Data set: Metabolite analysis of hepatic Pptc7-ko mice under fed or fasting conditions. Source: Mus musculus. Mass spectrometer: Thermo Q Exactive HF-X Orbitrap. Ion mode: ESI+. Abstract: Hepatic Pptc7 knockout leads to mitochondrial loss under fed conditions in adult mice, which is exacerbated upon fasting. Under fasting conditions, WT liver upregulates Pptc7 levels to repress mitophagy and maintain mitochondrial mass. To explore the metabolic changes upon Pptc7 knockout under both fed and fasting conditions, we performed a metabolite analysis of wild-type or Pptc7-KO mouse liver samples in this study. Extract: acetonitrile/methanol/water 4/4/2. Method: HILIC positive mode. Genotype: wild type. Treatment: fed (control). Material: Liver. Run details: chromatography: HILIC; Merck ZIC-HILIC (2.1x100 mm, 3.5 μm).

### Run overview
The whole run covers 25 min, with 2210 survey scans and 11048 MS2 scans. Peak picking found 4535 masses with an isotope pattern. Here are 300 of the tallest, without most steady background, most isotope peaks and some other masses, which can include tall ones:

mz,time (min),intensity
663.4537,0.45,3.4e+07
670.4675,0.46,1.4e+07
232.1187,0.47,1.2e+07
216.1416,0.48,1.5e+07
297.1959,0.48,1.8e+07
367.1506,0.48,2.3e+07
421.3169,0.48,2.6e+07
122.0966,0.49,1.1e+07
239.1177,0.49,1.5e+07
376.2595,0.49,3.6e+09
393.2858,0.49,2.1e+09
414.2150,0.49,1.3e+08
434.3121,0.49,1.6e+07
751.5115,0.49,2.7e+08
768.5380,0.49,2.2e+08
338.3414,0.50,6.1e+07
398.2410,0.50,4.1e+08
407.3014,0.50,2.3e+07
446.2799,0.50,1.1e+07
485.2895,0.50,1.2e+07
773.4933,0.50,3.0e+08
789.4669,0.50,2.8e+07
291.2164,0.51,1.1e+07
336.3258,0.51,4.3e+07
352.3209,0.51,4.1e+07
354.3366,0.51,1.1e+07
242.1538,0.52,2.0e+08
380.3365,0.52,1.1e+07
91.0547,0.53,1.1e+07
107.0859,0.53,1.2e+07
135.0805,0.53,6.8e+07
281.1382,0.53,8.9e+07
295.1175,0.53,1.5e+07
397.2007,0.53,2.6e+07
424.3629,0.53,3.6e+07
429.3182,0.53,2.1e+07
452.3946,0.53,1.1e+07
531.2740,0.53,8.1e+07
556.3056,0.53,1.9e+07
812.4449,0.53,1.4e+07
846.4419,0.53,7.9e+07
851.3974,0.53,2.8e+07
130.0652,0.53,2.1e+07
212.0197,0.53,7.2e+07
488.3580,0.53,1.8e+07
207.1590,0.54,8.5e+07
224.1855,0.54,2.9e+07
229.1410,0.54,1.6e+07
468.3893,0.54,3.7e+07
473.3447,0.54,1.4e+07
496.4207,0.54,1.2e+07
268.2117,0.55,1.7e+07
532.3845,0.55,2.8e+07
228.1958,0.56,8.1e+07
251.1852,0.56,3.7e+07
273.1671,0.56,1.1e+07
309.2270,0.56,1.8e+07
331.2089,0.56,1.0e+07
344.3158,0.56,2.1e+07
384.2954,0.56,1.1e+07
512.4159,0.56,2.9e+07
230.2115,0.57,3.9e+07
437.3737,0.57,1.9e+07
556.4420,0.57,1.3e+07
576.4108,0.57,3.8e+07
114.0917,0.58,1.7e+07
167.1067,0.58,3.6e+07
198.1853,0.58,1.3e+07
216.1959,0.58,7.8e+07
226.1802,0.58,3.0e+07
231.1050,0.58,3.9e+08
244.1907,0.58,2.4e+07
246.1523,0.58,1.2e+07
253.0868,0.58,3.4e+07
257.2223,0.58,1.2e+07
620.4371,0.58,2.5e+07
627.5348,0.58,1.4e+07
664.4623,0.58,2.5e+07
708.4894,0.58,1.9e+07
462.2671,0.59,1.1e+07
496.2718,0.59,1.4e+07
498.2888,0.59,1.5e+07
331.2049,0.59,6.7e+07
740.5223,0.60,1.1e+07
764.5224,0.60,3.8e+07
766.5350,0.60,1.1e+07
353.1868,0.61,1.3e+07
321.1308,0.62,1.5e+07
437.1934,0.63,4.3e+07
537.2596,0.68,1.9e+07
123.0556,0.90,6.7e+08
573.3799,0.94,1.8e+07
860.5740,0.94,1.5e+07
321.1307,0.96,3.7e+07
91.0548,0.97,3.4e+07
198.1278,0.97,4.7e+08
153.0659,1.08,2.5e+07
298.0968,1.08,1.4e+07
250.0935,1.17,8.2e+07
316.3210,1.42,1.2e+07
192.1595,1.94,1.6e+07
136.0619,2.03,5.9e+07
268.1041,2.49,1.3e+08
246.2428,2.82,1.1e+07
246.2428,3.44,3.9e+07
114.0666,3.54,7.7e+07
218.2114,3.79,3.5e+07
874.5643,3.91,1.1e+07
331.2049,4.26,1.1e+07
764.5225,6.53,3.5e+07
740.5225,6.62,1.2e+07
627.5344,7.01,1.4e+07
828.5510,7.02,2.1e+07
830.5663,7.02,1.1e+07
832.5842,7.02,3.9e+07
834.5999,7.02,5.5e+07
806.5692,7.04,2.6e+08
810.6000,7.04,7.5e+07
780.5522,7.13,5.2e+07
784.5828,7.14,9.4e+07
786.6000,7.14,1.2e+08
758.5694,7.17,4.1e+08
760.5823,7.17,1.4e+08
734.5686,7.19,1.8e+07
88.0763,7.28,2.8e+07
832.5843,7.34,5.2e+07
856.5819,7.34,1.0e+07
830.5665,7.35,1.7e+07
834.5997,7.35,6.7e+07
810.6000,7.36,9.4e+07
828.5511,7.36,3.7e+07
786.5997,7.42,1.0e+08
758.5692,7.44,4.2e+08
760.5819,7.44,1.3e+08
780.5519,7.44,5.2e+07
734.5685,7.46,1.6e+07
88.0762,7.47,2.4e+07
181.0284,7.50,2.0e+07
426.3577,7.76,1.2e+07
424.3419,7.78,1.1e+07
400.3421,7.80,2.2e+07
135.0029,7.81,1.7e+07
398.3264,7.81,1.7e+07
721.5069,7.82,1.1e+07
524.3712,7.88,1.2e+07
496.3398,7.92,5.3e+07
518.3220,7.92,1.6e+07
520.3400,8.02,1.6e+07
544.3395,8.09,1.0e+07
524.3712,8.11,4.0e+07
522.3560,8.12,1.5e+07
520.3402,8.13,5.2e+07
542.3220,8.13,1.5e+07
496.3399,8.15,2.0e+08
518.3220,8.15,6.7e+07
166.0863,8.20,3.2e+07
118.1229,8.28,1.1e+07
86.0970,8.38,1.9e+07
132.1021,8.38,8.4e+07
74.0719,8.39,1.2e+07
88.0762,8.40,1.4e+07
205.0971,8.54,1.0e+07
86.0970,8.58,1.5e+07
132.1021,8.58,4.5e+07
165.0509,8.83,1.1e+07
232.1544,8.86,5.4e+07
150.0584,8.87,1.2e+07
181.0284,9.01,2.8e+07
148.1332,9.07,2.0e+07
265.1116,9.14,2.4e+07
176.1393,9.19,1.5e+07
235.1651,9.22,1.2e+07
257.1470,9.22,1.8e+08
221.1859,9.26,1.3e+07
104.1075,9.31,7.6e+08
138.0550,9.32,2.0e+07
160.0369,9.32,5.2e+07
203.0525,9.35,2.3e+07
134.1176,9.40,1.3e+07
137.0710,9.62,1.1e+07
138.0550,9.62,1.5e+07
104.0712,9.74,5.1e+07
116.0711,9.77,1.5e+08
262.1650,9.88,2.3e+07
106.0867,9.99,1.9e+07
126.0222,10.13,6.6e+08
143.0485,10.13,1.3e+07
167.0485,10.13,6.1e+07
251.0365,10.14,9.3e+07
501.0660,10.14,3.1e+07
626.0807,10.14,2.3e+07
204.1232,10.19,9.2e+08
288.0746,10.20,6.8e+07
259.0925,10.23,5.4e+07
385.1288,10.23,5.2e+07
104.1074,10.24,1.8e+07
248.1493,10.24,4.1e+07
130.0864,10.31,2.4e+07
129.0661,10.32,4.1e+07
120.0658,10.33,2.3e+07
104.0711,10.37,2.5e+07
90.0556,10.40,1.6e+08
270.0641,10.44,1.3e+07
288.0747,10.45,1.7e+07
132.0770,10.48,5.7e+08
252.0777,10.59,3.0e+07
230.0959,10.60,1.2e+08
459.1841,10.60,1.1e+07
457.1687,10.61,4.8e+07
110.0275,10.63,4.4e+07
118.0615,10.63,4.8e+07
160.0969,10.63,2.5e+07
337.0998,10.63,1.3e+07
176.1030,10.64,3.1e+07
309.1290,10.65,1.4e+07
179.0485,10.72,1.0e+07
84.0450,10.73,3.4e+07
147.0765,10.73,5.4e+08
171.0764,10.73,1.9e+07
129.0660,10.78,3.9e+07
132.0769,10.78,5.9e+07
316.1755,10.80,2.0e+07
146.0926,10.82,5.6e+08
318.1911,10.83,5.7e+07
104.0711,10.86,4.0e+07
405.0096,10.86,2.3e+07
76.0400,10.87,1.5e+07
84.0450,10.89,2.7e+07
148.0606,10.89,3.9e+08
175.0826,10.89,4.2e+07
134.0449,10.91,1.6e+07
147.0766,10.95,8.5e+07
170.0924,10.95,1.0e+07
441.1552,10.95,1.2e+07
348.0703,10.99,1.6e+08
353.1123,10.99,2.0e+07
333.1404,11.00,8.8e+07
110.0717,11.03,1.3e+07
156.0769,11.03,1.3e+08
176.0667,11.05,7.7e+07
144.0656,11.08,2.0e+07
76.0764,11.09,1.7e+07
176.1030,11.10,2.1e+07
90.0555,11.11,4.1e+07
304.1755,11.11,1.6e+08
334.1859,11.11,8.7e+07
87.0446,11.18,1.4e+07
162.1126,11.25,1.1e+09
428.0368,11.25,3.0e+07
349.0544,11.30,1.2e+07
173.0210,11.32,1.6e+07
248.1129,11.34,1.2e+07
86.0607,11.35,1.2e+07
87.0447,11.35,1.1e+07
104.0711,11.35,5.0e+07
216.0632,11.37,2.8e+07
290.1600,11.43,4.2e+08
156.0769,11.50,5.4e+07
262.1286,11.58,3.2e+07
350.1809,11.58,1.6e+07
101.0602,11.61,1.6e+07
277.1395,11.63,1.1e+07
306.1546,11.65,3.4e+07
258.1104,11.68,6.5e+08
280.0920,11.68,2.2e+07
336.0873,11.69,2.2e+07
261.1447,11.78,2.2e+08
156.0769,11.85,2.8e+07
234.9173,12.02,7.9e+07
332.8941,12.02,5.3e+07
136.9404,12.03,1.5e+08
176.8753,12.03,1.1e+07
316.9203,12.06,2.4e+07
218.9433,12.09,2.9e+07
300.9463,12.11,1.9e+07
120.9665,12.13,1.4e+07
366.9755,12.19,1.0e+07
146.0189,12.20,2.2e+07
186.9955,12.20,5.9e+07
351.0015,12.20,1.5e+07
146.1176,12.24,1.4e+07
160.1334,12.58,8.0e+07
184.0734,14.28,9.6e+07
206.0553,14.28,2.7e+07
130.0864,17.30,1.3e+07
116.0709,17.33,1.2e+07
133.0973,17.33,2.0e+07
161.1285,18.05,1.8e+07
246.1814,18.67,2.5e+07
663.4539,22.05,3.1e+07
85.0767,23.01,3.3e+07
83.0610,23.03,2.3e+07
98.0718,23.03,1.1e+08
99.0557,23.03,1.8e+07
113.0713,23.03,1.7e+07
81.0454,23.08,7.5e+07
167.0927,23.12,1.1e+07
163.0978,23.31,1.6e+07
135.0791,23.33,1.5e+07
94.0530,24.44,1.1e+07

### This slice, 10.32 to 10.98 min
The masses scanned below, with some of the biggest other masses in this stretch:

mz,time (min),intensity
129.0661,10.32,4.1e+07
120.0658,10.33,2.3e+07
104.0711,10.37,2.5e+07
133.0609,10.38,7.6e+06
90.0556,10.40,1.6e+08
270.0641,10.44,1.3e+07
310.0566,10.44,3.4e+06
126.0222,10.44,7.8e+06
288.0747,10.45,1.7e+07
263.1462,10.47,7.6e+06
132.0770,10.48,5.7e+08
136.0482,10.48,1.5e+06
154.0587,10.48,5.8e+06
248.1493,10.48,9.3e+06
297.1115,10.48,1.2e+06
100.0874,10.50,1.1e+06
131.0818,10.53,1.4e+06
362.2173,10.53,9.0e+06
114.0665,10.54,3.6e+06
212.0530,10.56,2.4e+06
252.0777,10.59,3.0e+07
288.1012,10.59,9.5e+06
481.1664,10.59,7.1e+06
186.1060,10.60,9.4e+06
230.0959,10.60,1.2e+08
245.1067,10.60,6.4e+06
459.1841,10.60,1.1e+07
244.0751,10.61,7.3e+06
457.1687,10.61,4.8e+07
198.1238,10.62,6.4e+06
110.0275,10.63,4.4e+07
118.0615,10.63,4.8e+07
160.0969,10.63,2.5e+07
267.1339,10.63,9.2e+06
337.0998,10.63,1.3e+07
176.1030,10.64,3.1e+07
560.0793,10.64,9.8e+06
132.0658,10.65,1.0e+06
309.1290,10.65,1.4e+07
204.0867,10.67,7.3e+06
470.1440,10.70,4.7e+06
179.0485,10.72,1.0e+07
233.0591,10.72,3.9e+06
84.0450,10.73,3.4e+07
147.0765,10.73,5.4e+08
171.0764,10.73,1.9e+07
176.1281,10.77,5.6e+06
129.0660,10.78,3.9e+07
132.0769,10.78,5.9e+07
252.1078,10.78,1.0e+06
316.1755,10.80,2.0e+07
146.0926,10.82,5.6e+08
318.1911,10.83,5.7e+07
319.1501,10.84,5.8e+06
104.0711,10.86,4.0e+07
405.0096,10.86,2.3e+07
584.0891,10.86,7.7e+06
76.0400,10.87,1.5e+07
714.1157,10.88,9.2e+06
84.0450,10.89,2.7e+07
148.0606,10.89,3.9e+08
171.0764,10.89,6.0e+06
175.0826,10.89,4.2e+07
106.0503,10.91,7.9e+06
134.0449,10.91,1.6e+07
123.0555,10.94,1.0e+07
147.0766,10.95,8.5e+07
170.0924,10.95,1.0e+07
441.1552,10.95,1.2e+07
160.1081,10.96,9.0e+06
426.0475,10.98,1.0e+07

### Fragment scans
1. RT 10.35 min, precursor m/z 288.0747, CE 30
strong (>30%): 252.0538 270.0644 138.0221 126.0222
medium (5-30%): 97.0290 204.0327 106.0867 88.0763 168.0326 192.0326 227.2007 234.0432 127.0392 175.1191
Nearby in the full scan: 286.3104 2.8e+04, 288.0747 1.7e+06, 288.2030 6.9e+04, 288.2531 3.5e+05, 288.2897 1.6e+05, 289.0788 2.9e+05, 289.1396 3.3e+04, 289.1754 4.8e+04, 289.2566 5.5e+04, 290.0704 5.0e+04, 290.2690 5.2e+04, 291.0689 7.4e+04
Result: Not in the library, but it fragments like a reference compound (O=S(=O)(O)CCNCC(O)C(O)C(O)CO) offset by +27.9949 = +CO. So [M+H]+ of C8H17NO8S. The link is tentative.
Peak assignments: 270.0644 C8H16NO7S+ (H2O lost); 252.0538 C8H14NO6S+ (2 H2O lost); 234.0432 C8H12NO5S+ (3 H2O lost); 204.0327 C7H10NO4S+; 192.0326 C6H10NO4S+; 168.0326 C4H10NO4S+; 138.0221 C3H8NO3S+; 127.0392 C6H7O3+; 126.0222 C2H8NO3S+; 97.0290 C5H5O2+

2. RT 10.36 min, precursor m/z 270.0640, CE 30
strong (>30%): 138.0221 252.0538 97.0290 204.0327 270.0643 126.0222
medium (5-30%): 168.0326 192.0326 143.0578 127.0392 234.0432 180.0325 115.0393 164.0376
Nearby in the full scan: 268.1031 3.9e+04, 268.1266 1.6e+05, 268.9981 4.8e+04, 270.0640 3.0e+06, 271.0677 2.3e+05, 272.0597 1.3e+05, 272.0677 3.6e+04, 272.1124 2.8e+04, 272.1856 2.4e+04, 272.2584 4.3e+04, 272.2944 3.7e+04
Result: Comes out with scan 1, and the two masses fit one molecule, C8H17NO8S, as [M+H]+ there and [M+H-H2O]+ here. So this ion is probably C8H16NO7S+.
Peak assignments: 270.0643 C8H16NO7S+ precursor; 252.0538 C8H14NO6S+ (H2O lost); 234.0432 C8H12NO5S+ (2 H2O lost); 204.0327 C7H10NO4S+; 192.0326 C6H10NO4S+ (C2H6O3 lost); 180.0325 C5H10NO4S+ (C3H6O3 lost); 168.0326 C4H10NO4S+; 164.0376 C5H10NO3S+; 138.0221 C3H8NO3S+; 126.0222 C2H8NO3S+; 115.0393 C5H7O3+; 97.0290 C5H5O2+

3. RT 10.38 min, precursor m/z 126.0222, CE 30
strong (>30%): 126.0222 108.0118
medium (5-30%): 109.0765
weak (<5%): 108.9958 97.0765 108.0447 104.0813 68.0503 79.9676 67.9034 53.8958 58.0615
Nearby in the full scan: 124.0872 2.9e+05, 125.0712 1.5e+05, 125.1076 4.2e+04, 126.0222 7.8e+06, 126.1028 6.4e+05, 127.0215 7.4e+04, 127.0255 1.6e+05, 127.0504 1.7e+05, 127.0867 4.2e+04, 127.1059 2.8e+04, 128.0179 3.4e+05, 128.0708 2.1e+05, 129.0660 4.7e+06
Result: Best structure, with high confidence: Taurine, NCCS(=O)(=O)O (C2H7NO3S, [M+H]+). Class: Organic sulfonic acids and derivatives.
Possible structures for C2H7NO3S [M+H]+ (probability): Taurine, NCCS(=O)(=O)O (0.94); something else (0.06)
Peak assignments: 126.0222 C2H8NO3S+ precursor; 108.9958 C2H5O3S+ (NH3 lost); 108.0118 C2H6NO2S+ (H2O lost)

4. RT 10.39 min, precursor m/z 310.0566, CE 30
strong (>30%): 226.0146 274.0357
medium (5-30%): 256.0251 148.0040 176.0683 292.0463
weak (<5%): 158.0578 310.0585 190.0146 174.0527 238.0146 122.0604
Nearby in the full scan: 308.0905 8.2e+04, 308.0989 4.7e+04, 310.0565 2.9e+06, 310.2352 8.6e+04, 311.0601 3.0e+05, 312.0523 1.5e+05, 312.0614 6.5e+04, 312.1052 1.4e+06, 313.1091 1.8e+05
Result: Comes out with scan 1, and the two masses fit one molecule, C8H17NO8S, as [M+H]+ there and [M+Na]+ here. The ion is then C8H17NNaO8S+.
Possible structures for C8H17NO8S [M+Na]+ (probability): O=C(CNCCS(=O)(=O)O)C(O)C(O)C(O)CO (0.11); O=CC(NCCS(=O)(=O)O)C(O)C(O)C(O)CO (in silico) (0.11); O=S(=O)(O)CCNC1C(O)OC(CO)C(O)C1O (in silico) (0.04); something else (0.74)
Peak assignments: 310.0585 C8H17NNaO8S+ precursor; 292.0463 C8H15NNaO7S+ (H2O lost); 148.0040 C2H7NNaO3S+

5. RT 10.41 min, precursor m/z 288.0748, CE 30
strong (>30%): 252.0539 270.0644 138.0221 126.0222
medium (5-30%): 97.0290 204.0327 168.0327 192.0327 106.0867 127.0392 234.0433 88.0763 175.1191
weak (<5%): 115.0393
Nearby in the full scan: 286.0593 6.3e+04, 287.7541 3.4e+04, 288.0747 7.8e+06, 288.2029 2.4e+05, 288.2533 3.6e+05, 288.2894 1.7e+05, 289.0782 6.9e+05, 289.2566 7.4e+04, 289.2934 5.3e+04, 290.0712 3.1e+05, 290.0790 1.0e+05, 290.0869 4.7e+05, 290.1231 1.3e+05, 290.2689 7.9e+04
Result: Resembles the [M+H]+ spectrum of a known compound (O=S(=O)(O)CCNCC(O)C(O)C(O)CO, m/z 260.0798); the precursor differs by +CO. So [M+H]+ of C8H17NO8S. The formula is firmer than the structure.
Peak assignments: 270.0644 C8H16NO7S+ (H2O lost); 252.0539 C8H14NO6S+ (2 H2O lost); 234.0433 C8H12NO5S+ (3 H2O lost); 204.0327 C7H10NO4S+; 192.0327 C6H10NO4S+; 168.0327 C4H10NO4S+; 138.0221 C3H8NO3S+; 127.0392 C6H7O3+; 126.0222 C2H8NO3S+; 97.0290 C5H5O2+

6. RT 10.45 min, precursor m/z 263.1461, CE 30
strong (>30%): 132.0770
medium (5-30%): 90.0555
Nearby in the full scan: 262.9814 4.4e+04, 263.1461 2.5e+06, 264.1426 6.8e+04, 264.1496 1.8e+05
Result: Composition C8H19N6O4+; not identified further. Class: Carboxylic acids and derivatives.
Peak assignments: 132.0770 C4H10N3O2+; 90.0555 C3H8NO2+

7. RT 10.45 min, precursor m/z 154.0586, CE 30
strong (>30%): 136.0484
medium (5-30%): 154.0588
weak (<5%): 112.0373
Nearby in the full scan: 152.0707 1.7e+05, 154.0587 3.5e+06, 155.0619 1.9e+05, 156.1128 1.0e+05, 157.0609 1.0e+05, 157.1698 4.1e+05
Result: [M+Na]+ of C4H9N3O2, probably Creatine, CN(CC(=O)O)C(=N)N. Class: Carboxylic acids and derivatives.
Possible structures for C4H9N3O2 [M+Na]+ (probability): Creatine, CN(CC(=O)O)C(=N)N (0.75); 2-carbamimidamidopropanoic acid, CC(NC(=N)N)C(=O)O (0.06); something else (0.19)
Peak assignments: 154.0588 C4H9N3NaO2+ precursor; 136.0484 C4H7N3NaO+ (H2O lost)

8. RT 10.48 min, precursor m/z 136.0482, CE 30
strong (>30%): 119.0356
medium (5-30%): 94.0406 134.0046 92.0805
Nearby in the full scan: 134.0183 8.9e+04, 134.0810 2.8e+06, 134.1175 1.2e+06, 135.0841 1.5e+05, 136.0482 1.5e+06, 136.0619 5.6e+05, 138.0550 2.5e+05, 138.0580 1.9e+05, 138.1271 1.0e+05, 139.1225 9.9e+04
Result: Appears at about the same time as scan 7, which has this ion among its fragments, so it may be a piece formed before the scan. Going by this scan only: Composition C4H7N3NaO+; not identified further. Another ion of the same compound would help confirm this.

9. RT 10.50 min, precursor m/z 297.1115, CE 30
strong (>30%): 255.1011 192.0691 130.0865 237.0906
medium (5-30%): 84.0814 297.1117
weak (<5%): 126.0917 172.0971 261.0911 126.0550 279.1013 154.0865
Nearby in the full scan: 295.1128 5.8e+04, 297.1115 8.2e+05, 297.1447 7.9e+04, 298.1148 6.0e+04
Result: Best formula C10H20N2O6S as [M+H]+; not identified further.
Peak assignments: 297.1117 C10H21N2O6S+ precursor; 255.1011 C8H19N2O5S+ (C2H2O lost); 237.0906 C8H17N2O4S+ (C2H4O2 lost); 192.0691 C7H14NO3S+; 130.0865 C6H12NO2+; 84.0814 C5H10N+

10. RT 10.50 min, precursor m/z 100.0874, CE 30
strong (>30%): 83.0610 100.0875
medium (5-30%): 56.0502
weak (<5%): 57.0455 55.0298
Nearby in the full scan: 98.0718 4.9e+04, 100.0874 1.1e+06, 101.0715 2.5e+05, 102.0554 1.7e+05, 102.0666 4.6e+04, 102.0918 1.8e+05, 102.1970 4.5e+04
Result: Ion C4H10N3+, likely [M+H]+ of C4H9N3; structure open.
Peak assignments: 100.0875 C4H10N3+ precursor; 83.0610 C4H7N2+ (NH3 lost); 56.0502 C3H6N+ (CH4N2 lost)

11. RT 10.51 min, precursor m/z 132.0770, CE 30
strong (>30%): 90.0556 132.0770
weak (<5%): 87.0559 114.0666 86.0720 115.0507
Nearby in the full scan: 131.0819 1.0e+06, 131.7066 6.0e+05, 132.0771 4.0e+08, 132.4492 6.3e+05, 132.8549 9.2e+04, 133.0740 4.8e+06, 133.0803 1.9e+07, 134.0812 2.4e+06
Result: Elutes with scan 7, and together they fit one molecule, C4H9N3O2, as [M+Na]+ there and [M+H]+ here. Tentatively Creatine, CN(CC(=O)O)C(=N)N or a related isomer (C4H9N3O2, [M+H]+). Class: Carboxylic acids and derivatives.
Possible structures for C4H9N3O2 [M+H]+ (probability): Creatine, CN(CC(=O)O)C(=N)N (0.43); something else (0.57)
Peak assignments: 132.0770 C4H10N3O2+ precursor; 90.0556 C3H8NO2+ (CH2N2 lost)

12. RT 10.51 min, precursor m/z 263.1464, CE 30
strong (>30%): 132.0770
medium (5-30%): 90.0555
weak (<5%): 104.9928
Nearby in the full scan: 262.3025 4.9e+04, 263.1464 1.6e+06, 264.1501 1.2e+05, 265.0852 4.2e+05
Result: Appears at about the same time as scan 7, and the two masses fit one molecule, C4H9N3O2, as [M+Na]+ there and [2M+H]+ here. That would make the ion C8H19N6O4+.
Peak assignments: 132.0770 C4H10N3O2+; 90.0555 C3H8NO2+

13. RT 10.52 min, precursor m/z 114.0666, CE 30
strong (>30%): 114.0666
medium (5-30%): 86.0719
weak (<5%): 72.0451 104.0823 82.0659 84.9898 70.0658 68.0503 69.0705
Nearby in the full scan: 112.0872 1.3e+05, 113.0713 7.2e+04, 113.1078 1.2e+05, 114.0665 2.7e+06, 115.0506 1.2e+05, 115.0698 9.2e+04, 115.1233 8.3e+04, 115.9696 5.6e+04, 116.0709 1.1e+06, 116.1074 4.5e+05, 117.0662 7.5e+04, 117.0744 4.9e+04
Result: Tentatively Creatinine, CN1CC(=O)NC1=N or a related isomer (C4H7N3O, [M+H]+). Class: Carboxylic acids and derivatives.
Possible structures (probability): Creatinine, CN1CC(=O)NC1=N as [M+H]+ (0.37); Creatine, CN(CC(=O)O)C(=N)N as [M+H-H2O]+ (0.07); something else (0.56)
Peak assignments: 114.0666 C4H8N3O+ precursor; 86.0719 C3H8N3+ (CO lost); 72.0451 C3H6NO+ (CH2N2 lost)

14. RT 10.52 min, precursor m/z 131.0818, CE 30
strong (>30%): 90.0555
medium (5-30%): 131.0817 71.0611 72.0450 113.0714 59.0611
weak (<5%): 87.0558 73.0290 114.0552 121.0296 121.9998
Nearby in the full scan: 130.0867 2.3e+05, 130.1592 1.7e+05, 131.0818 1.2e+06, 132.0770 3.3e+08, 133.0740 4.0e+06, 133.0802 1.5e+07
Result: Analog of 3-Guanidinopropionic acid (N=C(N)NCCC(=O)O); mass difference -0.9952, +CH -N. Ion C5H11N2O2+, neutral C5H10N2O2. Treat the relationship as a lead only.
Peak assignments: 131.0817 C5H11N2O2+ precursor; 114.0552 C5H8NO2+ (NH3 lost); 113.0714 C5H9N2O+ (H2O lost); 90.0555 C3H8NO2+ (C2H3N lost); 73.0290 C3H5O2+ (C2H6N2 lost); 72.0450 C3H6NO+ (C2H5NO lost); 71.0611 C3H7N2+ (C2H4O2 lost); 59.0611 C2H7N2+ (C3H4O2 lost)

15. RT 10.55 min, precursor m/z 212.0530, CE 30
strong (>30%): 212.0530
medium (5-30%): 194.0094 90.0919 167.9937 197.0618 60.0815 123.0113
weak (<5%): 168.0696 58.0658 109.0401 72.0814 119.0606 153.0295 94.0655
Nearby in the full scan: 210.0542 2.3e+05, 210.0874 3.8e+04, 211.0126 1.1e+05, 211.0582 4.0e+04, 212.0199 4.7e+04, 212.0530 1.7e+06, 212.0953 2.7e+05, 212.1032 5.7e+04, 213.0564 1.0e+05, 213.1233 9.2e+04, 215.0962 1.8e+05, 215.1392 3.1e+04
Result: Composition C7H11NNaO5+; not identified further.

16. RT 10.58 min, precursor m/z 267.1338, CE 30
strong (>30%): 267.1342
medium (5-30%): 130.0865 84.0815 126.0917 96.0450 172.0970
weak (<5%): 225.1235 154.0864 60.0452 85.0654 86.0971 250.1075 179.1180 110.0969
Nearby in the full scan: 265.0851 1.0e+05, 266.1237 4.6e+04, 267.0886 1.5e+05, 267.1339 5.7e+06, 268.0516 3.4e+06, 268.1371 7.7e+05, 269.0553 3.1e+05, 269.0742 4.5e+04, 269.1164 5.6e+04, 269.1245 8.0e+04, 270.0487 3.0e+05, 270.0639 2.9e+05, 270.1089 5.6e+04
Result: Composition C13H19N2O4+; not identified further. Class: Carboxylic acids and derivatives.
Possible structures for C13H18N2O4 [M+H]+ (probability): CC(=O)NC(CCCCn1ccc(=O)cc1)C(=O)O (in silico) (0.12); CC(=O)NC(CCCC[n+]1cccc(O)c1)C(=O)[O-] (in silico) (0.03); something else (0.85)
Peak assignments: 267.1342 C13H19N2O4+ precursor; 250.1075 C13H16NO4+ (NH3 lost); 225.1235 C11H17N2O3+ (C2H2O lost); 179.1180 C10H15N2O+ (C3H4O3 lost); 172.0970 C8H14NO3+ (C5H5NO lost); 154.0864 C8H12NO2+; 130.0865 C6H12NO2+; 126.0917 C7H12NO+; 110.0969 C7H12N+; 96.0450 C5H6NO+; 86.0971 C5H12N+; 85.0654 C5H9O+; 84.0815 C5H10N+; 60.0452 C2H6NO+

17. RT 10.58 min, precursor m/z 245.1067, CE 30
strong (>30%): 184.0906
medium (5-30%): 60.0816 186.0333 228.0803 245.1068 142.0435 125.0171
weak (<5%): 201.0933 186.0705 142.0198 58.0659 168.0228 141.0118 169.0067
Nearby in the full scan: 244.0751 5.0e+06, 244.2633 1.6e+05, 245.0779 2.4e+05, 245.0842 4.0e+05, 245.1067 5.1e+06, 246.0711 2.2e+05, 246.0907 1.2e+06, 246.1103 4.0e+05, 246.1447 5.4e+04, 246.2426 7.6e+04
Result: Composition C9H17N4O2S+; not identified further.
Peak assignments: 245.1068 C9H17N4O2S+ precursor; 228.0803 C9H14N3O2S+ (NH3 lost); 186.0705 C7H12N3OS+ (C2H5NO lost); 186.0333 C6H8N3O2S+ (C3H9N lost); 184.0906 C8H14N3S+ (CH3NO2 lost); 142.0435 C5H8N3S+; 125.0171 C5H5N2S+; 60.0816 C3H10N+; 58.0659 C3H8N+

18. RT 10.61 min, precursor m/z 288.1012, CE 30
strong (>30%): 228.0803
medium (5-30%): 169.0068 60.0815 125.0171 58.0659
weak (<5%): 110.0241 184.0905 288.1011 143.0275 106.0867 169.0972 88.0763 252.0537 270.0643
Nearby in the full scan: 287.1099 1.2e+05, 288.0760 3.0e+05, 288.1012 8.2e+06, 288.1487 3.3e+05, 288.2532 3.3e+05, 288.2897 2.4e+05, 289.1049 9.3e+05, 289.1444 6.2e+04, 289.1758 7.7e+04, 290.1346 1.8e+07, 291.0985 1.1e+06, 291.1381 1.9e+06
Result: Best ion formula, uncertain: C11H18N3O4S+.
Peak assignments: 288.1011 C11H18N3O4S+ precursor; 228.0803 C9H14N3O2S+ (C2H4O2 lost); 169.0068 C6H5N2O2S+; 125.0171 C5H5N2S+; 110.0241 C5H4NO2+; 60.0815 C3H10N+; 58.0659 C3H8N+

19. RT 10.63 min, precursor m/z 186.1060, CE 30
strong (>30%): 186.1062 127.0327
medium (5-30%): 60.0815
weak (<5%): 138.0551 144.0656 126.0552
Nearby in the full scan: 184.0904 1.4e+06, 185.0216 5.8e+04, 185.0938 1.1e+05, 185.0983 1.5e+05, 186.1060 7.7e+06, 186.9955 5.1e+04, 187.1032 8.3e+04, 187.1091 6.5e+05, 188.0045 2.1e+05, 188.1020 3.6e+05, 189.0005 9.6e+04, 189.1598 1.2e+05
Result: Composition C8H16N3S+; not identified further. Possibly formed in the source.
Peak assignments: 186.1062 C8H16N3S+ precursor; 127.0327 C5H7N2S+ (C3H9N lost); 60.0815 C3H10N+

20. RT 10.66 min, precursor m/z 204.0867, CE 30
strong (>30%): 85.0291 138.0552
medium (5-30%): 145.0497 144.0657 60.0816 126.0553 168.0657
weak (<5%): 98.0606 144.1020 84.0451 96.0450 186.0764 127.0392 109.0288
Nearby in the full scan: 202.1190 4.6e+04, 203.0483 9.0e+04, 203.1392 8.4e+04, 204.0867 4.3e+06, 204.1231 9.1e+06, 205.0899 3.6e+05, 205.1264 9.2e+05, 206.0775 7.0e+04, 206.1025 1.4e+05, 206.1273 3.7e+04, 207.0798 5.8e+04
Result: Composition C8H14NO5+; not identified further. Class: Organooxygen compounds. Possibly formed in the source.
Peak assignments: 168.0657 C8H10NO3+ (2 H2O lost); 145.0497 C6H9O4+ (C2H5NO lost); 144.0657 C6H10NO3+ (C2H4O2 lost); 138.0552 C7H8NO2+; 126.0553 C6H8NO2+ (C2H6O3 lost); 98.0606 C5H8NO+; 85.0291 C4H5O2+; 60.0816 C3H10N+

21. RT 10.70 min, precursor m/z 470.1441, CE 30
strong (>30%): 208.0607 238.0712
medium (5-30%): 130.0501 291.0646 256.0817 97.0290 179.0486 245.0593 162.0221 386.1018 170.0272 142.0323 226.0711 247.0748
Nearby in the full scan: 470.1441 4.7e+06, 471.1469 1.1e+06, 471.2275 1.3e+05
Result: Ion C16H28N3O11S+, likely [M+H]+ of C16H27N3O11S; structure open. Class: Carboxylic acids and derivatives.
Possible structures for C16H27N3O11S [M+H]+ (probability): O=C(O)CNC(=O)C(CS)NC(=O)CCC(NCC(=O)C(O)C(O)C(O)CO)C(=O)O (in silico) (0.07); O=CC(NC(CCC(=O)NC(CS)C(=O)NCC(=O)O)C(=O)O)C(O)C(O)C(O)CO (in silico) (0.06); something else (0.87)
Peak assignments: 386.1018 C15H20N3O7S+; 291.0646 C10H15N2O6S+; 256.0817 C11H14NO6+; 247.0748 C9H15N2O4S+; 245.0593 C9H13N2O4S+; 238.0712 C11H12NO5+; 226.0711 C10H12NO5+; 208.0607 C10H10NO4+; 179.0486 C5H11N2O3S+; 170.0272 C7H8NO2S+; 162.0221 C5H8NO3S+; 142.0323 C6H8NOS+; 130.0501 C5H8NO3+; 97.0290 C5H5O2+

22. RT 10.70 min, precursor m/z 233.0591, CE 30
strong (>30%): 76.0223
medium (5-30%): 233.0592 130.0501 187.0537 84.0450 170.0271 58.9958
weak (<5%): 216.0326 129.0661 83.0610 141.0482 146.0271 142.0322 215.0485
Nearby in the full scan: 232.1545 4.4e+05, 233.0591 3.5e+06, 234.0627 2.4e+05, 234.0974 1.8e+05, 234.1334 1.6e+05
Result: Composition C8H13N2O4S+; not identified further. Class: Carboxylic acids and derivatives.
Peak assignments: 233.0592 C8H13N2O4S+ precursor; 216.0326 C8H10NO4S+ (NH3 lost); 187.0537 C7H11N2O2S+ (CH2O2 lost); 170.0271 C7H8NO2S+ (CH5NO2 lost); 130.0501 C5H8NO3+; 129.0661 C5H9N2O2+; 84.0450 C4H6NO+; 83.0610 C4H7N2+; 76.0223 C2H6NS+; 58.9958 C2H3S+

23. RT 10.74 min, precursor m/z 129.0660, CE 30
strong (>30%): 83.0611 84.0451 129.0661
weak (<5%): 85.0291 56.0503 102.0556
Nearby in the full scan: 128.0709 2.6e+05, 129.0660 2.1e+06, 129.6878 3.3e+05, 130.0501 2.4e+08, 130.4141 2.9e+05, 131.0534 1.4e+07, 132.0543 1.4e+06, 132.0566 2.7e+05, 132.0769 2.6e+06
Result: Composition C5H9N2O2+; not identified further. Class: Carboxylic acids and derivatives.
Peak assignments: 129.0661 C5H9N2O2+ precursor; 85.0291 C4H5O2+ (CH4N2 lost); 84.0451 C4H6NO+ (CH3NO lost); 83.0611 C4H7N2+ (CH2O2 lost)

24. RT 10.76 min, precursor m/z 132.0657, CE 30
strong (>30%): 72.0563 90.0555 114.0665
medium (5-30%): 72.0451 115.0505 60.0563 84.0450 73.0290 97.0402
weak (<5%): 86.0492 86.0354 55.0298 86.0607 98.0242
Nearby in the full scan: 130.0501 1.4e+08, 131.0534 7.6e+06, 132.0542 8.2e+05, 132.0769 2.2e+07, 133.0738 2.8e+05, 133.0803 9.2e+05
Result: Ion C5H10NO3+, likely [M+H]+ of C5H9NO3; structure open. Class: Carboxylic acids and derivatives.
Possible structures for C5H9NO3 [M+H]+ (probability): N-acetylalanine, CC(=O)NC(C)C(=O)O (0.40); N-Acetyl-beta-alanine, CC(=O)NCCC(=O)O (0.16); something else (0.44)
Peak assignments: 90.0555 C3H8NO2+ (C2H2O lost); 84.0450 C4H6NO+ (CH4O2 lost); 73.0290 C3H5O2+ (C2H5NO lost); 72.0451 C3H6NO+ (C2H4O2 lost)

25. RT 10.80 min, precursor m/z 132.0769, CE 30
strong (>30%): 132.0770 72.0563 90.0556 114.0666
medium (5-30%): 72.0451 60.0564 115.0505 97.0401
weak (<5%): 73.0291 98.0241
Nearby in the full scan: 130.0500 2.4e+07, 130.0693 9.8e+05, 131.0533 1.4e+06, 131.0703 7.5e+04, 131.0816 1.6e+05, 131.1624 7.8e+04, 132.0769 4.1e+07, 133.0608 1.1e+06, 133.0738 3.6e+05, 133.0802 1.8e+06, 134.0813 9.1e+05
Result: Ion C4H10N3O2+, likely [M+H]+ of C4H9N3O2; structure open. Class: Organonitrogen compounds.
Possible structures for C4H9N3O2 [M+H]+ (probability): 3-Guanidinopropionic acid, NC(N)=NCCC(=O)O (0.18); 3-(hydrazinylmethylideneamino)propanoic acid, NN=CNCCC(=O)O (0.07); something else (0.75)
Peak assignments: 132.0770 C4H10N3O2+ precursor; 115.0505 C4H7N2O2+ (NH3 lost); 114.0666 C4H8N3O+ (H2O lost); 97.0401 C4H5N2O+ (H2O + NH3 lost); 90.0556 C3H8NO2+ (CH2N2 lost); 72.0451 C3H6NO+ (CH4N2O lost)

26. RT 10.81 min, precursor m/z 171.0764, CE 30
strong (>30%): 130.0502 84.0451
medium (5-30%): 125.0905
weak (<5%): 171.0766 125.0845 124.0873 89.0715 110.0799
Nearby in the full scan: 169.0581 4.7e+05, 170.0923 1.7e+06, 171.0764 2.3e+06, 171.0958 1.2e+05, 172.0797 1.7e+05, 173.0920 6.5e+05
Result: Composition C7H11N2O3+; not identified further.
Peak assignments: 171.0766 C7H11N2O3+ precursor; 130.0502 C5H8NO3+ (C2H3N lost); 84.0451 C4H6NO+ (C3H5NO2 lost)

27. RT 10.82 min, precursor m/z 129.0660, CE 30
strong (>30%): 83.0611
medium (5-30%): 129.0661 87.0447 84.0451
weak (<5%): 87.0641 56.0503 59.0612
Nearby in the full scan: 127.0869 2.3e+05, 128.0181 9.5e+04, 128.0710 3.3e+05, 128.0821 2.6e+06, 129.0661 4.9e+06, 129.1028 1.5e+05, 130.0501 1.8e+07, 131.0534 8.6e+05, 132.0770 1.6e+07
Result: Composition C5H9N2O2+; not identified further. Class: Carboxylic acids and derivatives.
Peak assignments: 129.0661 C5H9N2O2+ precursor; 87.0447 C4H7O2+ (CH2N2 lost); 84.0451 C4H6NO+ (CH3NO lost); 83.0611 C4H7N2+ (CH2O2 lost)

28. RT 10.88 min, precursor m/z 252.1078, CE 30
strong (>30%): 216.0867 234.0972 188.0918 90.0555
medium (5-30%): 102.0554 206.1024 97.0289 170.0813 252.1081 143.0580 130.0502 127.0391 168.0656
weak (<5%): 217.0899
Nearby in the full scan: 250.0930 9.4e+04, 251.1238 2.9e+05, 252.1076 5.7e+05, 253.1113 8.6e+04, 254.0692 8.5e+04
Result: Ion C9H18NO7+, likely [M+H]+ of C9H17NO7; structure open. Class: Carboxylic acids and derivatives.
Possible structures for C9H17NO7 [M+H]+ (probability): N-(1-Deoxy-1-fructosyl)alanine, CC(NCC1(O)OC(CO)C(O)C1O)C(=O)O (0.21); N-(1-deoxy-fructopyranos-1-yl)-alanine betaine, CC(NCC1(O)OCC(O)C(O)C1O)C(=O)O (0.16); CC(NC(C=O)C(O)C(O)C(O)CO)C(=O)O (0.14); CC(NCC(=O)C(O)C(O)C(O)CO)C(=O)O (0.04); something else (0.45)
Peak assignments: 252.1081 C9H18NO7+ precursor; 234.0972 C9H16NO6+ (H2O lost); 216.0867 C9H14NO5+ (2 H2O lost); 206.1024 C8H16NO5+ (CH2O2 lost); 188.0918 C8H14NO4+ (CH2O2 + H2O lost); 170.0813 C8H12NO3+; 168.0656 C8H10NO3+; 130.0502 C5H8NO3+; 127.0391 C6H7O3+; 102.0554 C4H8NO2+; 97.0289 C5H5O2+; 90.0555 C3H8NO2+

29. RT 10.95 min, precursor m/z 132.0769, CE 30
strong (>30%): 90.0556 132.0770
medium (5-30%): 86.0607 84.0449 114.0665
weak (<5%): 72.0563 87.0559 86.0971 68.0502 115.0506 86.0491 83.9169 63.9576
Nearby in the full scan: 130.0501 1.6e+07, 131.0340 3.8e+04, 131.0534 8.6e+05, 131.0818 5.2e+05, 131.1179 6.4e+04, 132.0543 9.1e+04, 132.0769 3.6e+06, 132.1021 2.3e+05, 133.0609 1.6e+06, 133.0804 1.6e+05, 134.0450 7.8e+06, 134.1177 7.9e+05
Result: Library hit: Creatine; C4H9N3O2; [M+H]+; CN(CC(=O)O)C(=N)N. No standard was run, so an isomer is possible. (Carboxylic acids and derivatives).
Peak assignments: 132.0770 C4H10N3O2+ precursor; 115.0506 C4H7N2O2+ (NH3 lost); 114.0665 C4H8N3O+ (H2O lost); 90.0556 C3H8NO2+ (CH2N2 lost); 87.0559 C3H7N2O+ (CH3NO lost)

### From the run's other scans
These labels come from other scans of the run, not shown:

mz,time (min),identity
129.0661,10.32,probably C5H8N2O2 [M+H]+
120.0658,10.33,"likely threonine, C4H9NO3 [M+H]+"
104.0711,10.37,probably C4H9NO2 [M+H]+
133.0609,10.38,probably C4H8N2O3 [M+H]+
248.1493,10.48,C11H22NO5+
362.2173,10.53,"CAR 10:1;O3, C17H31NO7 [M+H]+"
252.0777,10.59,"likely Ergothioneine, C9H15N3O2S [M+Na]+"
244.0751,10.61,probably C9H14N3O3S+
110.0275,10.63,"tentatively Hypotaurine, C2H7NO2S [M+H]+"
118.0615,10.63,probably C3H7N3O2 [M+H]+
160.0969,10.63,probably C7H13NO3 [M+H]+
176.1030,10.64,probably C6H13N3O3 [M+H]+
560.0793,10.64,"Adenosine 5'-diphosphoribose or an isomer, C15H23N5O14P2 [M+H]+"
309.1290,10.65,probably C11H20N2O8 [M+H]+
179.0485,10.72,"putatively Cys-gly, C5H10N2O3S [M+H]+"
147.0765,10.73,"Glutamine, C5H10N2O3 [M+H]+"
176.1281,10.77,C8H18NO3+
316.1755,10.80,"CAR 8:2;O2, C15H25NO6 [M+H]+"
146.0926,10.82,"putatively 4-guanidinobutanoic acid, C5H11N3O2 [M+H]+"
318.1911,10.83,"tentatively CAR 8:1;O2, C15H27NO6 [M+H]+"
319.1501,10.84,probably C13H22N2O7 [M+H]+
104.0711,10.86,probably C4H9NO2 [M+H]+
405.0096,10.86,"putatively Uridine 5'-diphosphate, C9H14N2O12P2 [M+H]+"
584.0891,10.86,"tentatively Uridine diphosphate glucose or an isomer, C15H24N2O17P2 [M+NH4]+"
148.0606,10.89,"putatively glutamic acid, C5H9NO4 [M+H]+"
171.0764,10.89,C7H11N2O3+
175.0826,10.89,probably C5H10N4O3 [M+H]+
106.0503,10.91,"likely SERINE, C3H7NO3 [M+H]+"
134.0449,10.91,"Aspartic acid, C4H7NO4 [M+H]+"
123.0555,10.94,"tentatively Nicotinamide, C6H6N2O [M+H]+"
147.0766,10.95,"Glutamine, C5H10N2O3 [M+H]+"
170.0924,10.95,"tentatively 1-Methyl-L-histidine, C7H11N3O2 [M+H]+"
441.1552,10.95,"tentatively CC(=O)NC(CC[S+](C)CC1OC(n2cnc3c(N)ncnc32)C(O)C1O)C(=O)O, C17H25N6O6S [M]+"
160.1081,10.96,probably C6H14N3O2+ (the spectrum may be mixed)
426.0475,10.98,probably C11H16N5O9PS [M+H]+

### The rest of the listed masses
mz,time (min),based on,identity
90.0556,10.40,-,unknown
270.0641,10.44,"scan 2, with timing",probably [M+H-H2O]+ of the molecule that gives 288.0747 (C8H17NO8S)
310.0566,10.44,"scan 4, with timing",probably [M+Na]+ of the molecule that gives 288.0747 (C8H17NO8S)
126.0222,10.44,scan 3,"Taurine, C2H7NO3S [M+H]+"
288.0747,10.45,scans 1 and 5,probably C8H17NO8S [M+H]+
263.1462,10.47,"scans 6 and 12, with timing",probably [2M+H]+ of the molecule that gives 154.0587 (likely Creatine)
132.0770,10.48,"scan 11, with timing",probably [M+H]+ of the molecule that gives 154.0587 (likely Creatine)
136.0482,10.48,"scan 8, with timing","C4H7N3NaO+, probably an in-source fragment of the molecule that gives 154.0587 (likely Creatine)"
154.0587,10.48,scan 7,"likely Creatine, C4H9N3O2 [M+Na]+"
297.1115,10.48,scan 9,probably C10H20N2O6S [M+H]+
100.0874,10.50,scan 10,probably C4H9N3 [M+H]+
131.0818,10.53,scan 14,C5H11N2O2+
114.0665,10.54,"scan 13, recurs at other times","tentatively Creatinine or an isomer, C4H7N3O [M+H]+ (perhaps background, or a peak's tail)"
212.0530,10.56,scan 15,probably C7H11NNaO5+
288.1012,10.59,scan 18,tentatively C11H18N3O4S+
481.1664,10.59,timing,probably [2M+Na]+ of the molecule that gives 252.0777 (likely Ergothioneine)
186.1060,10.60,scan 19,C8H16N3S+
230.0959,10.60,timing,probably [M+H]+ of the molecule that gives 252.0777 (likely Ergothioneine)
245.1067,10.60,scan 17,C9H17N4O2S+
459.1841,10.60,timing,probably [2M+H]+ of the molecule that gives 252.0777 (likely Ergothioneine)
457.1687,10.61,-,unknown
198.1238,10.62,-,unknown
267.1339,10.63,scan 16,C13H19N2O4+
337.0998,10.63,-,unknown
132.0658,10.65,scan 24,probably C5H9NO3 [M+H]+
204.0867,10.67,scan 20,C8H14NO5+
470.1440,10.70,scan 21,probably C16H27N3O11S [M+H]+
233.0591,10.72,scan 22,C8H13N2O4S+
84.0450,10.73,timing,probably an in-source fragment of the molecule that gives 171.0764 (C7H11N2O3+)
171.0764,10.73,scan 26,C7H11N2O3+
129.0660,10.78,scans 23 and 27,C5H9N2O2+
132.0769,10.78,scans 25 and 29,"putatively Creatine, C4H9N3O2 [M+H]+"
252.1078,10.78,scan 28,probably C9H17NO7 [M+H]+
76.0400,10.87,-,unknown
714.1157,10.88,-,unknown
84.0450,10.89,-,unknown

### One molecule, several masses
- At 10.45 min, 3 masses probably come from one molecule, C8H17NO8S: 288.0747 [M+H]+, 310.0566 [M+Na]+ and 270.0641 [M+H-H2O]+.
- At 10.48 min, 4 masses probably come from one molecule, likely Creatine (C4H9N3O2): 154.0587 [M+Na]+, 132.0770 [M+H]+, 263.1462 [2M+H]+ and 136.0482 fragment.
- At 10.59 min, 4 masses probably come from one molecule, likely Ergothioneine (C9H15N3O2S): 252.0777 [M+Na]+, 230.0959 [M+H]+, 459.1841 [2M+H]+ and 481.1664 [2M+Na]+.